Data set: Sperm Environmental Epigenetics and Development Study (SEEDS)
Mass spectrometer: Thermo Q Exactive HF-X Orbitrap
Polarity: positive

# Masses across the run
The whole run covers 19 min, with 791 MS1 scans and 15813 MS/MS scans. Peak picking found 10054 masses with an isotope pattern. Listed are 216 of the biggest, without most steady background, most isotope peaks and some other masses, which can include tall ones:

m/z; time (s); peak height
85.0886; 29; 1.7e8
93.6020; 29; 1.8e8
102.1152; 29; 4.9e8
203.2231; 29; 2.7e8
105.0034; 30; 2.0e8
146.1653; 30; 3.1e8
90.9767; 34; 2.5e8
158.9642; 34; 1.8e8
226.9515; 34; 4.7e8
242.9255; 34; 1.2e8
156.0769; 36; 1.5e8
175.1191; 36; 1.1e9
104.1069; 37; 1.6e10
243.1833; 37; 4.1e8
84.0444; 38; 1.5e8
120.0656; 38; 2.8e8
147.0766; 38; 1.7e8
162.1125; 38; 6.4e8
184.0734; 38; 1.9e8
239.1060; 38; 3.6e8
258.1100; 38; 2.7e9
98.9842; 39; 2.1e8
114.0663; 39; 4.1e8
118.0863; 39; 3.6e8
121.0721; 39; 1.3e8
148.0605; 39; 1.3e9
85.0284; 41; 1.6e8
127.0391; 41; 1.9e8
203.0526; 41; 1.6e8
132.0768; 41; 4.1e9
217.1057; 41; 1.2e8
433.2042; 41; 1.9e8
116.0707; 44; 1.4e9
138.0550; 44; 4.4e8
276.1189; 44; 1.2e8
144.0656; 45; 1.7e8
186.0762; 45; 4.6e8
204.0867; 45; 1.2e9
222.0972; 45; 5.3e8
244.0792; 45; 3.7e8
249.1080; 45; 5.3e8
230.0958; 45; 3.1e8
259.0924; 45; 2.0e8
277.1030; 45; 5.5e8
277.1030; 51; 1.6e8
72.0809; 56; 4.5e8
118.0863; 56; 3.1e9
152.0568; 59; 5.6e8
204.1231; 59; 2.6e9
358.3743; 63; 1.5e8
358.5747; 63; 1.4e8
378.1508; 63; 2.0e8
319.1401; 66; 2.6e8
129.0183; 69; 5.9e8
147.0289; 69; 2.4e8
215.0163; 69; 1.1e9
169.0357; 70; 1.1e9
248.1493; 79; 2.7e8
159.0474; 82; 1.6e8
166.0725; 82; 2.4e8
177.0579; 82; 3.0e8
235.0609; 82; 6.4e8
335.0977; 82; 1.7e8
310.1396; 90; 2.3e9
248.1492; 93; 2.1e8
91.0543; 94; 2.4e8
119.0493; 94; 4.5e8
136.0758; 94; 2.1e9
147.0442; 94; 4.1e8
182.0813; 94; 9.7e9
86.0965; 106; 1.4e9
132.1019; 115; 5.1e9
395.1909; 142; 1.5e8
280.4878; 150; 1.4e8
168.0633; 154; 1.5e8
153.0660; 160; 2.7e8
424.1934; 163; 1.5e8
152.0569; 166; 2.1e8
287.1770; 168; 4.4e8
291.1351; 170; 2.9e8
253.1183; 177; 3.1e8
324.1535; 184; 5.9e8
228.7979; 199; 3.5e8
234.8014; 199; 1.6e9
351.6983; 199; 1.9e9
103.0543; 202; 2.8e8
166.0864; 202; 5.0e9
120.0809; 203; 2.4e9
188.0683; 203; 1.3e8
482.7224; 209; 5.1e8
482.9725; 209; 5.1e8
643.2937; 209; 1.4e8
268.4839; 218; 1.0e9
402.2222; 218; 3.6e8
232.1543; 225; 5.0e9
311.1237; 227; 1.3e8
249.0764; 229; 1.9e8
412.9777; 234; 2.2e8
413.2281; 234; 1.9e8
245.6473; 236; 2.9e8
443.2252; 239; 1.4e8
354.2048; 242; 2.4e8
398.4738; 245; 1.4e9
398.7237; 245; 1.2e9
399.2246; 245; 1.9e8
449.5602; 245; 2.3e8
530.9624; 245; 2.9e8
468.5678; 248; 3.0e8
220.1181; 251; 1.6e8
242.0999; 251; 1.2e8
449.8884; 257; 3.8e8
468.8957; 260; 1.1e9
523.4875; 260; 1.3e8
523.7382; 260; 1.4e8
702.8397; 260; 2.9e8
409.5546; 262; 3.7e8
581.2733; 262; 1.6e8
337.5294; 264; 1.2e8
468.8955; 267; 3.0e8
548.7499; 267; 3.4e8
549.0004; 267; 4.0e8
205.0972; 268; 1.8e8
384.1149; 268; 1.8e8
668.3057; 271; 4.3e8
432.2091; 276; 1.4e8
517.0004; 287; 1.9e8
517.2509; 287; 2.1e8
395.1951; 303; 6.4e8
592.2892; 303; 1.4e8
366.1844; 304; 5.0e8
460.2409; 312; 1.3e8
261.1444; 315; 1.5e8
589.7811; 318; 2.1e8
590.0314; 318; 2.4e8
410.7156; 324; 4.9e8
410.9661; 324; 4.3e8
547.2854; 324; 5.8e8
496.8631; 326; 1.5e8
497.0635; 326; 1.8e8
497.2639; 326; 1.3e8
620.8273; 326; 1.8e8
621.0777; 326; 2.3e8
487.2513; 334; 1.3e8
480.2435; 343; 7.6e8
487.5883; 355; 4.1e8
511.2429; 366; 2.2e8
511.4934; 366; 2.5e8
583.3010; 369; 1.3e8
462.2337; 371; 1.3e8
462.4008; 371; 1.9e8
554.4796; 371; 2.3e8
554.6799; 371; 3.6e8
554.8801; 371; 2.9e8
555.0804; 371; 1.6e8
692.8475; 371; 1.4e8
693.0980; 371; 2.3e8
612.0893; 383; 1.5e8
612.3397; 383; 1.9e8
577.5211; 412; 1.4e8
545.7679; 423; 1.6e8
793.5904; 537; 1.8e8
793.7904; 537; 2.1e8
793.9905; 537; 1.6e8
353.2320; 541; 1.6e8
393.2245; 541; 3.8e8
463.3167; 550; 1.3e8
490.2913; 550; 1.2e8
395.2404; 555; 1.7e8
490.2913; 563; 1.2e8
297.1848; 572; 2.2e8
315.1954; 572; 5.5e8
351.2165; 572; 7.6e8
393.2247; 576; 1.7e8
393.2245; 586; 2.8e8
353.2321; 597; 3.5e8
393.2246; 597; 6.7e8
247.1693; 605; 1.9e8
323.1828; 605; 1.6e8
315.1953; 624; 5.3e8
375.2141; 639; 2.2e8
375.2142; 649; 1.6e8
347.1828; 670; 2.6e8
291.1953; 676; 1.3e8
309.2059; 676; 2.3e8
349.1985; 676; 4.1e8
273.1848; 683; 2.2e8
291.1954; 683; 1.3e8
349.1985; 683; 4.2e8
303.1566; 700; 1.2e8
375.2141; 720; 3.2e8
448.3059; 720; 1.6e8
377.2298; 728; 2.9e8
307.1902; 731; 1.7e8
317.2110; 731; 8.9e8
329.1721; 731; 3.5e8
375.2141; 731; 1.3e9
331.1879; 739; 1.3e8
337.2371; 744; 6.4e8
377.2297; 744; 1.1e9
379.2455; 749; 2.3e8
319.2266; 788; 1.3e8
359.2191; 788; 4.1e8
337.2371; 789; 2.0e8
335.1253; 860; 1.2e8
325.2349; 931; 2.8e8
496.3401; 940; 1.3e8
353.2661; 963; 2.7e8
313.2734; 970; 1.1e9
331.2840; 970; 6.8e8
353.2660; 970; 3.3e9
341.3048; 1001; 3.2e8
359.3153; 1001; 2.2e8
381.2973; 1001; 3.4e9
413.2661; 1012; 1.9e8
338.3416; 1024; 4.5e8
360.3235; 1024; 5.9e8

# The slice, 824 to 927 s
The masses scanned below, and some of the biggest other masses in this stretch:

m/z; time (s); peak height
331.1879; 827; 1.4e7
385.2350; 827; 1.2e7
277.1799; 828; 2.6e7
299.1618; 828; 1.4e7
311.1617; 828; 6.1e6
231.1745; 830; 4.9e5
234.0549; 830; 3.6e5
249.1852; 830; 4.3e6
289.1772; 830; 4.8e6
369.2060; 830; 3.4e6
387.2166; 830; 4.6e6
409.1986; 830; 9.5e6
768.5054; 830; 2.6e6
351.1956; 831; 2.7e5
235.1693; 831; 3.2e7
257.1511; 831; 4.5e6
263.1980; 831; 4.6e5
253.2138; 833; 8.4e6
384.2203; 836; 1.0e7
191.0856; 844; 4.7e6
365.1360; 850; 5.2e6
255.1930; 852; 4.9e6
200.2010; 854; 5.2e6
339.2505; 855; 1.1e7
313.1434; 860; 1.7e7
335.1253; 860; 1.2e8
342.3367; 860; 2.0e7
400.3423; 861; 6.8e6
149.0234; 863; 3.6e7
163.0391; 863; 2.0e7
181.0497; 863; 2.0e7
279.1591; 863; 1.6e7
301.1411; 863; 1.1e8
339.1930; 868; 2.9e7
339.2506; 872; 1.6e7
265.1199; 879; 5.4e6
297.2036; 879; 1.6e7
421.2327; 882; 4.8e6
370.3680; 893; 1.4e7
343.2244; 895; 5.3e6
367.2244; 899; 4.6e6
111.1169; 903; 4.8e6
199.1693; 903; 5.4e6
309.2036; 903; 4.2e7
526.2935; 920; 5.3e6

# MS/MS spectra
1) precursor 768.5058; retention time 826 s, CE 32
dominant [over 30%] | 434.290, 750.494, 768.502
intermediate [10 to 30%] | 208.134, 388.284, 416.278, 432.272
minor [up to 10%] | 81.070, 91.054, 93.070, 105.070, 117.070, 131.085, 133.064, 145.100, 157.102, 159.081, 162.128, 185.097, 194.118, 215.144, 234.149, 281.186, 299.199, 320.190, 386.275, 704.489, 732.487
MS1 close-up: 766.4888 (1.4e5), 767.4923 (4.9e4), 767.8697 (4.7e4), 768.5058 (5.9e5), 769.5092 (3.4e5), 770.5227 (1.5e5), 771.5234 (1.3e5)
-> Mass differences fit H2O to 750.494. By mass alone: 162.128 C11H16N+, 157.102 C12H13+, 105.070 C8H9+, 93.070 C7H9+, 81.070 C6H9+. No confident formula. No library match.

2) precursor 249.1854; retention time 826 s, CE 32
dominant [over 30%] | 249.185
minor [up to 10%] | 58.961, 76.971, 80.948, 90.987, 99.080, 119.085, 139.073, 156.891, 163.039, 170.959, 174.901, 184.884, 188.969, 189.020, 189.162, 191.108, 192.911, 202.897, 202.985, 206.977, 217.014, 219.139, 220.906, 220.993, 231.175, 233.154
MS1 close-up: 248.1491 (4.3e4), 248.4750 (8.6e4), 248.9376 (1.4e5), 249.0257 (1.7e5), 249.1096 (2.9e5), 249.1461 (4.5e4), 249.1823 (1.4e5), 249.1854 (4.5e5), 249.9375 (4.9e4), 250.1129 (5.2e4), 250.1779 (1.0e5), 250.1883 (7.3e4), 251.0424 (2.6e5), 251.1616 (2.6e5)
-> Composition C16H25O2+; not identified further. A better scan would help confirm this. The spectrum may be mixed.

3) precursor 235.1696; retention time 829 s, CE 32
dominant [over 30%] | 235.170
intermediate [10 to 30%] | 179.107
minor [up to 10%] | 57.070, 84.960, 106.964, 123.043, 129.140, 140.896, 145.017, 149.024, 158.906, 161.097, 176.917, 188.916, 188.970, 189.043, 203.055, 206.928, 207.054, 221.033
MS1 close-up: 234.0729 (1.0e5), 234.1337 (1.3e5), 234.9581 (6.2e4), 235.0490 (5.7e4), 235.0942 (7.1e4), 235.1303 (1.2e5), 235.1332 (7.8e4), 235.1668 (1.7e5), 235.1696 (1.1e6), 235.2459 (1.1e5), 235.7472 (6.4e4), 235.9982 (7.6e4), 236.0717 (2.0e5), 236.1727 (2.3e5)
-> C15H23O2+; most likely C15H22O2 as [M+H]+. No structure assigned. A better scan would help confirm this. (p = 0.73).
Peaks:
  235.170 C15H23O2+ (precursor)
  179.107 C11H15O2+ loss of C4H8
  123.043 C7H7O2+
  57.070 C4H9+

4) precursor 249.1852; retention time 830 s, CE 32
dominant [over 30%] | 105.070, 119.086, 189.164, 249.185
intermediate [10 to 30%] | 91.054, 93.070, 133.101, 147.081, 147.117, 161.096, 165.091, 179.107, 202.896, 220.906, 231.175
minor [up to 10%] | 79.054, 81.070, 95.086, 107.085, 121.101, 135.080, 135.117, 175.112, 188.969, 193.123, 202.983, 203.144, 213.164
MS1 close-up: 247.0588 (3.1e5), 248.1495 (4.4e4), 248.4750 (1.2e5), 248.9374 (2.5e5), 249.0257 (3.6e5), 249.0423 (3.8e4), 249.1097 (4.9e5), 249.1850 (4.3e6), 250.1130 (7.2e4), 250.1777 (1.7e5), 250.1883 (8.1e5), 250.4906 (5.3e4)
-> Composition C16H25O2+; not identified further. (p = 1.00).
Peaks:
  249.185 C16H25O2+ (precursor)
  231.175 C16H23O+ loss of H2O
  213.164 C16H21+ loss of 2 H2O
  203.144 C14H19O+ loss of C2H6O
  193.123 C12H17O2+ loss of C4H8
  189.164 C14H21+ loss of C2H4O2
  179.107 C11H15O2+ loss of C5H10
  175.112 C12H15O+ loss of C4H10O
  165.091 C10H13O2+ loss of C6H12
  161.096 C11H13O+ loss of C5H12O
  147.117 C11H15+
  147.081 C10H11O+
  135.117 C10H15+
  135.080 C9H11O+
  133.101 C10H13+
  121.101 C9H13+
  119.086 C9H11+
  107.085 C8H11+
  105.070 C8H9+
  95.086 C7H11+
  93.070 C7H9+
  91.054 C7H7+
  81.070 C6H9+
  79.054 C6H7+

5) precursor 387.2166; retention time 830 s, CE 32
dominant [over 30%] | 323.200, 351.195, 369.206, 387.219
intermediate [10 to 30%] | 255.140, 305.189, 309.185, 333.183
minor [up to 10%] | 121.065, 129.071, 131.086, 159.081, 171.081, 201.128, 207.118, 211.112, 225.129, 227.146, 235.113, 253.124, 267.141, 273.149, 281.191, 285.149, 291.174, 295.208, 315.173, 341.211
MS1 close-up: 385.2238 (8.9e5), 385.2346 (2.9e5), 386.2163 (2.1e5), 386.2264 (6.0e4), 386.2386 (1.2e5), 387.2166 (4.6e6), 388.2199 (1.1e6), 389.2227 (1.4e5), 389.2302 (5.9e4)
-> Composition C23H31O5+; not identified further. (p = 1.00).
Peaks:
  387.219 C23H31O5+ (precursor)
  369.206 C23H29O4+ loss of H2O
  351.195 C23H27O3+ loss of 2 H2O
  341.211 C22H29O3+ loss of CH2O2
  323.200 C22H27O2+ loss of CH2O2 + H2O
  309.185 C21H25O2+ loss of C2H6O3
  305.189 C22H25O+
  291.174 C21H23O+
  285.149 C18H21O3+
  273.149 C17H21O3+
  211.112 C15H15O+
  201.128 C14H17O+
  171.081 C12H11O+
  159.081 C11H11O+
  131.086 C10H11+
  129.071 C10H9+
  121.065 C8H9O+

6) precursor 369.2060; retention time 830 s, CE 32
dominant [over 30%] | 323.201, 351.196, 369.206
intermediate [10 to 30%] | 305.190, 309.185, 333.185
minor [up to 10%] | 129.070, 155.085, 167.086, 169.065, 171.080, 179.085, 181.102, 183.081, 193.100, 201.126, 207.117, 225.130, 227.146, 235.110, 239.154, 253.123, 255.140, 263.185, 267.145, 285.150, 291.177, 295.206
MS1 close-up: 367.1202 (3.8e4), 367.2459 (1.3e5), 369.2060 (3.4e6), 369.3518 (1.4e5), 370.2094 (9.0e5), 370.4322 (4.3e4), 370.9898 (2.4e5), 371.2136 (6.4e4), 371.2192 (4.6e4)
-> Composition C23H29O4+; not identified further. (p = 0.96).
Peaks:
  369.206 C23H29O4+ (precursor)
  351.196 C23H27O3+ loss of H2O
  333.185 C23H25O2+ loss of 2 H2O
  323.201 C22H27O2+ loss of CH2O2
  309.185 C21H25O2+ loss of C2H4O2
  305.190 C22H25O+ loss of CH2O2 + H2O
  295.206 C21H27O+ loss of C2H2O3
  285.150 C18H21O3+ loss of C5H8O
  253.123 C17H17O2+
  207.117 C16H15+
  183.081 C13H11O+
  181.102 C14H13+
  179.085 C14H11+
  171.080 C12H11O+
  169.065 C12H9O+
  167.086 C13H11+
  155.085 C12H11+
  129.070 C10H9+

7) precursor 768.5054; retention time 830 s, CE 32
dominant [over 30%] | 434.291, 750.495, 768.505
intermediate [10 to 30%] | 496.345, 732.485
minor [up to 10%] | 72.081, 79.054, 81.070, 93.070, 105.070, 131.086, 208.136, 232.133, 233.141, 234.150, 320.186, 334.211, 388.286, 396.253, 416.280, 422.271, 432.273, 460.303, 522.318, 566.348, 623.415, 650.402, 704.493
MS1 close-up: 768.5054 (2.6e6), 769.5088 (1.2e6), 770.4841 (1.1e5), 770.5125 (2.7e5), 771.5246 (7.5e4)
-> Mass differences fit H2O to 750.495, 2 H2O to 732.485. By mass alone: 131.086 C10H11+, 93.070 C7H9+, 81.070 C6H9+, 79.054 C6H7+, 72.081 C4H10N+. No confident formula. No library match.

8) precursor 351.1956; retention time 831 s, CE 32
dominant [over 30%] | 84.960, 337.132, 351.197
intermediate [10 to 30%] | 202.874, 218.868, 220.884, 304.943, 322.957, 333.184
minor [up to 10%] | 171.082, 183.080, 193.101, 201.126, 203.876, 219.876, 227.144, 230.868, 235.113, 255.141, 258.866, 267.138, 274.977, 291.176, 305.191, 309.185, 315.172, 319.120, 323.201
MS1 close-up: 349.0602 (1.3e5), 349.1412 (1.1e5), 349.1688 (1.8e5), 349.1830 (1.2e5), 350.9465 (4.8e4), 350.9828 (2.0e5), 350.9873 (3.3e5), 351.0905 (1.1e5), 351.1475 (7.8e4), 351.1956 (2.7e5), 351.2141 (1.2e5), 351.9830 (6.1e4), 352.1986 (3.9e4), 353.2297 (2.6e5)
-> Composition C23H27O3+; not identified further. This ion alone may not settle the call. Some main peaks are unassigned, so the spectrum may be mixed. The spectrum may be mixed.

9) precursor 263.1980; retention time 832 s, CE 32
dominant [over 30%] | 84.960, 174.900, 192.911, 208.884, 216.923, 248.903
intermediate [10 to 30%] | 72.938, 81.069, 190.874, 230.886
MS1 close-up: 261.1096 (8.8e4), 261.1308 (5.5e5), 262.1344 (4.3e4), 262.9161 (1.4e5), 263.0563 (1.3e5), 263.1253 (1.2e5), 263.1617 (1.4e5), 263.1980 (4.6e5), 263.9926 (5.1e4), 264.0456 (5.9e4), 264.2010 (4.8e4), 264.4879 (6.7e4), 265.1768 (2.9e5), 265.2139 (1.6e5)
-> Reads as inorganic or metal-containing ion. (p = 0.80) The spectrum may be mixed.

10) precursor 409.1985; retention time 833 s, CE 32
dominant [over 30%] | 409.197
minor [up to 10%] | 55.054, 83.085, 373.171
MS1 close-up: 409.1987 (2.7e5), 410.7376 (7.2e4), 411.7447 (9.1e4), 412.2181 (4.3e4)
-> C23H30NaO5+; most likely C23H30O5 as [M+Na]+. No structure assigned. This ion alone may not settle the call. (p = 0.72).
Peaks:
  409.197 C23H30NaO5+ (precursor)
  83.085 C6H11+
  55.054 C4H7+

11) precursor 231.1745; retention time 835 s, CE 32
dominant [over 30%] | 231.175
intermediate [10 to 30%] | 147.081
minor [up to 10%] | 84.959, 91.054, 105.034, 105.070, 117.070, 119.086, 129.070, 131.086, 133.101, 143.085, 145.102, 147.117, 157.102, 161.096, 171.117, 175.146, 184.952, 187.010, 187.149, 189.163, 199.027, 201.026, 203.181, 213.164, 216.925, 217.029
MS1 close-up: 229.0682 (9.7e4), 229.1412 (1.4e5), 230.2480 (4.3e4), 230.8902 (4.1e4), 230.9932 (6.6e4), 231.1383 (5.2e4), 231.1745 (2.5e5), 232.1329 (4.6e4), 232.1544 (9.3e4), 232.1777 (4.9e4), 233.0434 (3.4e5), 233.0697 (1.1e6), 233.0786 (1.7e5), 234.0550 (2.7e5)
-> Appears at about the same time as scan 4, which has this ion among its fragments, so it may be a piece broken off in the ion source. Going by this scan only: Composition C16H23O+; not identified further. (p = 1.00).
Peaks:
  231.175 C16H23O+ (precursor)
  213.164 C16H21+ loss of H2O
  187.149 C14H19+ loss of C2H4O
  171.117 C13H15+ loss of C3H8O
  161.096 C11H13O+ loss of C5H10
  157.102 C12H13+ loss of C4H10O
  147.117 C11H15+ loss of C5H8O
  147.081 C10H11O+ loss of C6H12
  145.102 C11H13+ loss of C5H10O
  143.085 C11H11+ loss of C5H12O
  133.101 C10H13+ loss of C6H10O
  131.086 C10H11+
  129.070 C10H9+
  119.086 C9H11+
  117.070 C9H9+
  105.070 C8H9+
  105.034 C7H5O+
  91.054 C7H7+

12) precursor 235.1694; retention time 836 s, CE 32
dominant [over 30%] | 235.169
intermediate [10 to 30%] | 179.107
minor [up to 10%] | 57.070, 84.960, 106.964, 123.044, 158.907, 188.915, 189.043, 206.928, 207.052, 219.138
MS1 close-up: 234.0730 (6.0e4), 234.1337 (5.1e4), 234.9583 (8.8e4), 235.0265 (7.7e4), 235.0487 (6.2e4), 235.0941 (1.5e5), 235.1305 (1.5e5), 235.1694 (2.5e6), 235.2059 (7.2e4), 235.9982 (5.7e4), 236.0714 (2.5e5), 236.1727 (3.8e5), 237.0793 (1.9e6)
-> [M+H]+ of C15H22O2, probably 3,5-Ditert-butyl-4-hydroxybenzaldehyde, CC(C)(C)c1cc(C=O)cc(C(C)(C)C)c1O. (p = 0.87).
Structure candidates for C15H22O2 [M+H]+, most likely first:
  3,5-Ditert-butyl-4-hydroxybenzaldehyde, CC(C)(C)c1cc(C=O)cc(C(C)(C)C)c1O, p=87%
  3,5-Di-tert-butylsalicylaldehyde, CC(C)(C)c1cc(C=O)c(O)c(C(C)(C)C)c1, p=6%
  something else, p=7%
Peaks:
  235.169 C15H23O2+ (precursor)
  179.107 C11H15O2+ loss of C4H8
  57.070 C4H9+

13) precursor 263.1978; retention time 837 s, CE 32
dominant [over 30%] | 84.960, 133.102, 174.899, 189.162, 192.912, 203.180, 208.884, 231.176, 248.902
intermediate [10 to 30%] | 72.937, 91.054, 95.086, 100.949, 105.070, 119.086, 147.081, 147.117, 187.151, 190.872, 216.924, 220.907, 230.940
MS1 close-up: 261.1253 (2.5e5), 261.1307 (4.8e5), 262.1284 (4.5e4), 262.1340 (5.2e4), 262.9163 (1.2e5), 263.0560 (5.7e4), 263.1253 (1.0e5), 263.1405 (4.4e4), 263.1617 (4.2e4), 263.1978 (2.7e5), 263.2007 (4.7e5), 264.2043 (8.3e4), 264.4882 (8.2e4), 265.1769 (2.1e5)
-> Best ion formula, uncertain: C17H27O2+. The spectrum may be mixed.

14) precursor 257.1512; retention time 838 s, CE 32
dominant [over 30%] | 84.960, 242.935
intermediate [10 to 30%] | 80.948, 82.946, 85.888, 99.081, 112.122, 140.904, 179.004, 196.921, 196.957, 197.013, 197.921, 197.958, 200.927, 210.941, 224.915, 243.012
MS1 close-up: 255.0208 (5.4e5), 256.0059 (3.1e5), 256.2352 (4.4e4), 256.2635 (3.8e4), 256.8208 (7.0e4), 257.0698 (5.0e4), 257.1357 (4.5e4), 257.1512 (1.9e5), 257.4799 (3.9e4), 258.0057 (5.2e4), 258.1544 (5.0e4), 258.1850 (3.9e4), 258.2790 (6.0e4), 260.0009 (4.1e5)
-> Comes out with scan 12, and together they fit one molecule, C15H22O2, as [M+H]+ there and [M+Na]+ here. So this ion is probably C15H22NaO2+.

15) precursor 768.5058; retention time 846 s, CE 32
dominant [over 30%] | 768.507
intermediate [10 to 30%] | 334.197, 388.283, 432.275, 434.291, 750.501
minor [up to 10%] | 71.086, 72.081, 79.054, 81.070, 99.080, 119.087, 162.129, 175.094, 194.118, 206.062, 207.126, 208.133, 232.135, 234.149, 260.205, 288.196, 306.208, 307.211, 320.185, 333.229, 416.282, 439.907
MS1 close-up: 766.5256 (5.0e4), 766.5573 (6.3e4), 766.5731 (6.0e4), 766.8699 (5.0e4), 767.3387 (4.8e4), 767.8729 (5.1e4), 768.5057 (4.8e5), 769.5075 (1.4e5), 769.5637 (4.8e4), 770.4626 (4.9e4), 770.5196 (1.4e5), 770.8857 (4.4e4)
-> By mass alone: 99.080 C6H11O+, 81.070 C6H9+, 72.081 C4H10N+, 71.086 C5H11+. No confident formula. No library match.

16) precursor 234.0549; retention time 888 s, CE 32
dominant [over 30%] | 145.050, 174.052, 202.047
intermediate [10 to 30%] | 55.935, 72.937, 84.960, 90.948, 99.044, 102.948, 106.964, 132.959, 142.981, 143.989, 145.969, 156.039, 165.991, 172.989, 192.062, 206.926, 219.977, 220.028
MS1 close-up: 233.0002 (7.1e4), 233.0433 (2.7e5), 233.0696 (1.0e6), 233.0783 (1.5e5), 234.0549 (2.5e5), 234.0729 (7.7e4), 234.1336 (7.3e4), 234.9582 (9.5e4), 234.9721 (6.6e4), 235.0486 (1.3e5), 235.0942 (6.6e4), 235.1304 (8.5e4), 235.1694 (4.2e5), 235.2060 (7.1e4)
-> Mass differences fit C5H8 to 165.991. By mass alone: 145.050 C6H9O4+, 99.044 C5H7O2+. No confident formula. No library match.

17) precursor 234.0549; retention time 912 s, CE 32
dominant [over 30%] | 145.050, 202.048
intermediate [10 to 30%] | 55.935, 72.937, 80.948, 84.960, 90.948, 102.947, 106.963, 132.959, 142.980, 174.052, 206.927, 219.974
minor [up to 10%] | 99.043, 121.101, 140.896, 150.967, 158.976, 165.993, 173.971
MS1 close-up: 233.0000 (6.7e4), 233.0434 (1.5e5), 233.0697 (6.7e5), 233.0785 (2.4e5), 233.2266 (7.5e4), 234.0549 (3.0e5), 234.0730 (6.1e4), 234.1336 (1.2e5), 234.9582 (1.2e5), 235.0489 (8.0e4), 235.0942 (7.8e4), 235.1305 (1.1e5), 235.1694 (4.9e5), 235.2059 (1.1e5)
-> By mass alone: 145.050 C6H9O4+. No confident formula. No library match.

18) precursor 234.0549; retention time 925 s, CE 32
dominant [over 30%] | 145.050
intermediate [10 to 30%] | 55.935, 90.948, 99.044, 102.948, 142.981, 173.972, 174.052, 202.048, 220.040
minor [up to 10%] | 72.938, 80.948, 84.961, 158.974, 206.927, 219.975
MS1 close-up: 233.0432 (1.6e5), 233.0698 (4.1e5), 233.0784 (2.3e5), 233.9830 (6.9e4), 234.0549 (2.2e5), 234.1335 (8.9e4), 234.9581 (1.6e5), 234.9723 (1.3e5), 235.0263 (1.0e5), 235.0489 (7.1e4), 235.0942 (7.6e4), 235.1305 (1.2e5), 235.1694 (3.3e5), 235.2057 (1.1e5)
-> By mass alone: 145.050 C6H9O4+, 99.044 C5H7O2+. No confident formula. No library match.

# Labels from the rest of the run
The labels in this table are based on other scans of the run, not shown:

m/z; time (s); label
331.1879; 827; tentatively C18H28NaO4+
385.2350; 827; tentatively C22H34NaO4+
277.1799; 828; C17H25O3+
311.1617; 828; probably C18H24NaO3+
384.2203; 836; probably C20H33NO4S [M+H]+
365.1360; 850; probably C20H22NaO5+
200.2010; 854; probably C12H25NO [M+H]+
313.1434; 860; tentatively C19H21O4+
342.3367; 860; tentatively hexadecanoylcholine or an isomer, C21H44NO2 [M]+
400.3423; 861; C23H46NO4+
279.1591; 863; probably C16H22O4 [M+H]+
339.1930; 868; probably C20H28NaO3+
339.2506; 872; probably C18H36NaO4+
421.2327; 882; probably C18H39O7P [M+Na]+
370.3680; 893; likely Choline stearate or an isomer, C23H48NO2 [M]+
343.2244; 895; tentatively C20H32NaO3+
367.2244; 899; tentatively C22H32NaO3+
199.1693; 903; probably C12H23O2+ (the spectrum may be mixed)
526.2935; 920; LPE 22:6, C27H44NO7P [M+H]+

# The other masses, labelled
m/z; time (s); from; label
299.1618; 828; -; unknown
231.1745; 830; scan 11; C16H23O+
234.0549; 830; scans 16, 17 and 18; unknown
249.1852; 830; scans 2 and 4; probably C16H25O2+ (the spectrum may be mixed)
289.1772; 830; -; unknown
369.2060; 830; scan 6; C23H29O4+
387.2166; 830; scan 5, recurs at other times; C23H31O5+ (perhaps background, or a peak's tail)
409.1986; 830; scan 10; probably C23H30O5 [M+Na]+
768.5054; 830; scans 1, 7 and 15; unknown
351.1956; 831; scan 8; probably C23H27O3+ (the spectrum may be mixed)
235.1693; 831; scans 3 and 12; likely 3,5-Ditert-butyl-4-hydroxybenzaldehyde, C15H22O2 [M+H]+, usually a lab contaminant
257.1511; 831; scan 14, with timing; probably [M+Na]+ of the molecule that gives 235.1693 (likely 3,5-Ditert-butyl-4-hydroxybenzaldehyde), usually a lab contaminant
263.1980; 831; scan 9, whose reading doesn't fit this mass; unknown
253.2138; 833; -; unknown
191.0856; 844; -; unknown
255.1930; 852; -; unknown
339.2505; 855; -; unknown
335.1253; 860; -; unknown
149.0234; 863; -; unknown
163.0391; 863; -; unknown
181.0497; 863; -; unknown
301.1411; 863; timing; probably [M+Na]+ of the molecule that gives 279.1591 (C16H22O4)
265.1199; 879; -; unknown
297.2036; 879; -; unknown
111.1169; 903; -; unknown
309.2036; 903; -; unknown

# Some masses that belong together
- At 831 s, 2 masses probably come from one molecule, likely 3,5-Ditert-butyl-4-hydroxybenzaldehyde (C15H22O2), usually a lab contaminant: 235.1693 [M+H]+ and 257.1511 [M+Na]+.
- At 863 s, 2 masses probably come from one molecule, C16H22O4: 279.1591 [M+H]+ and 301.1411 [M+Na]+.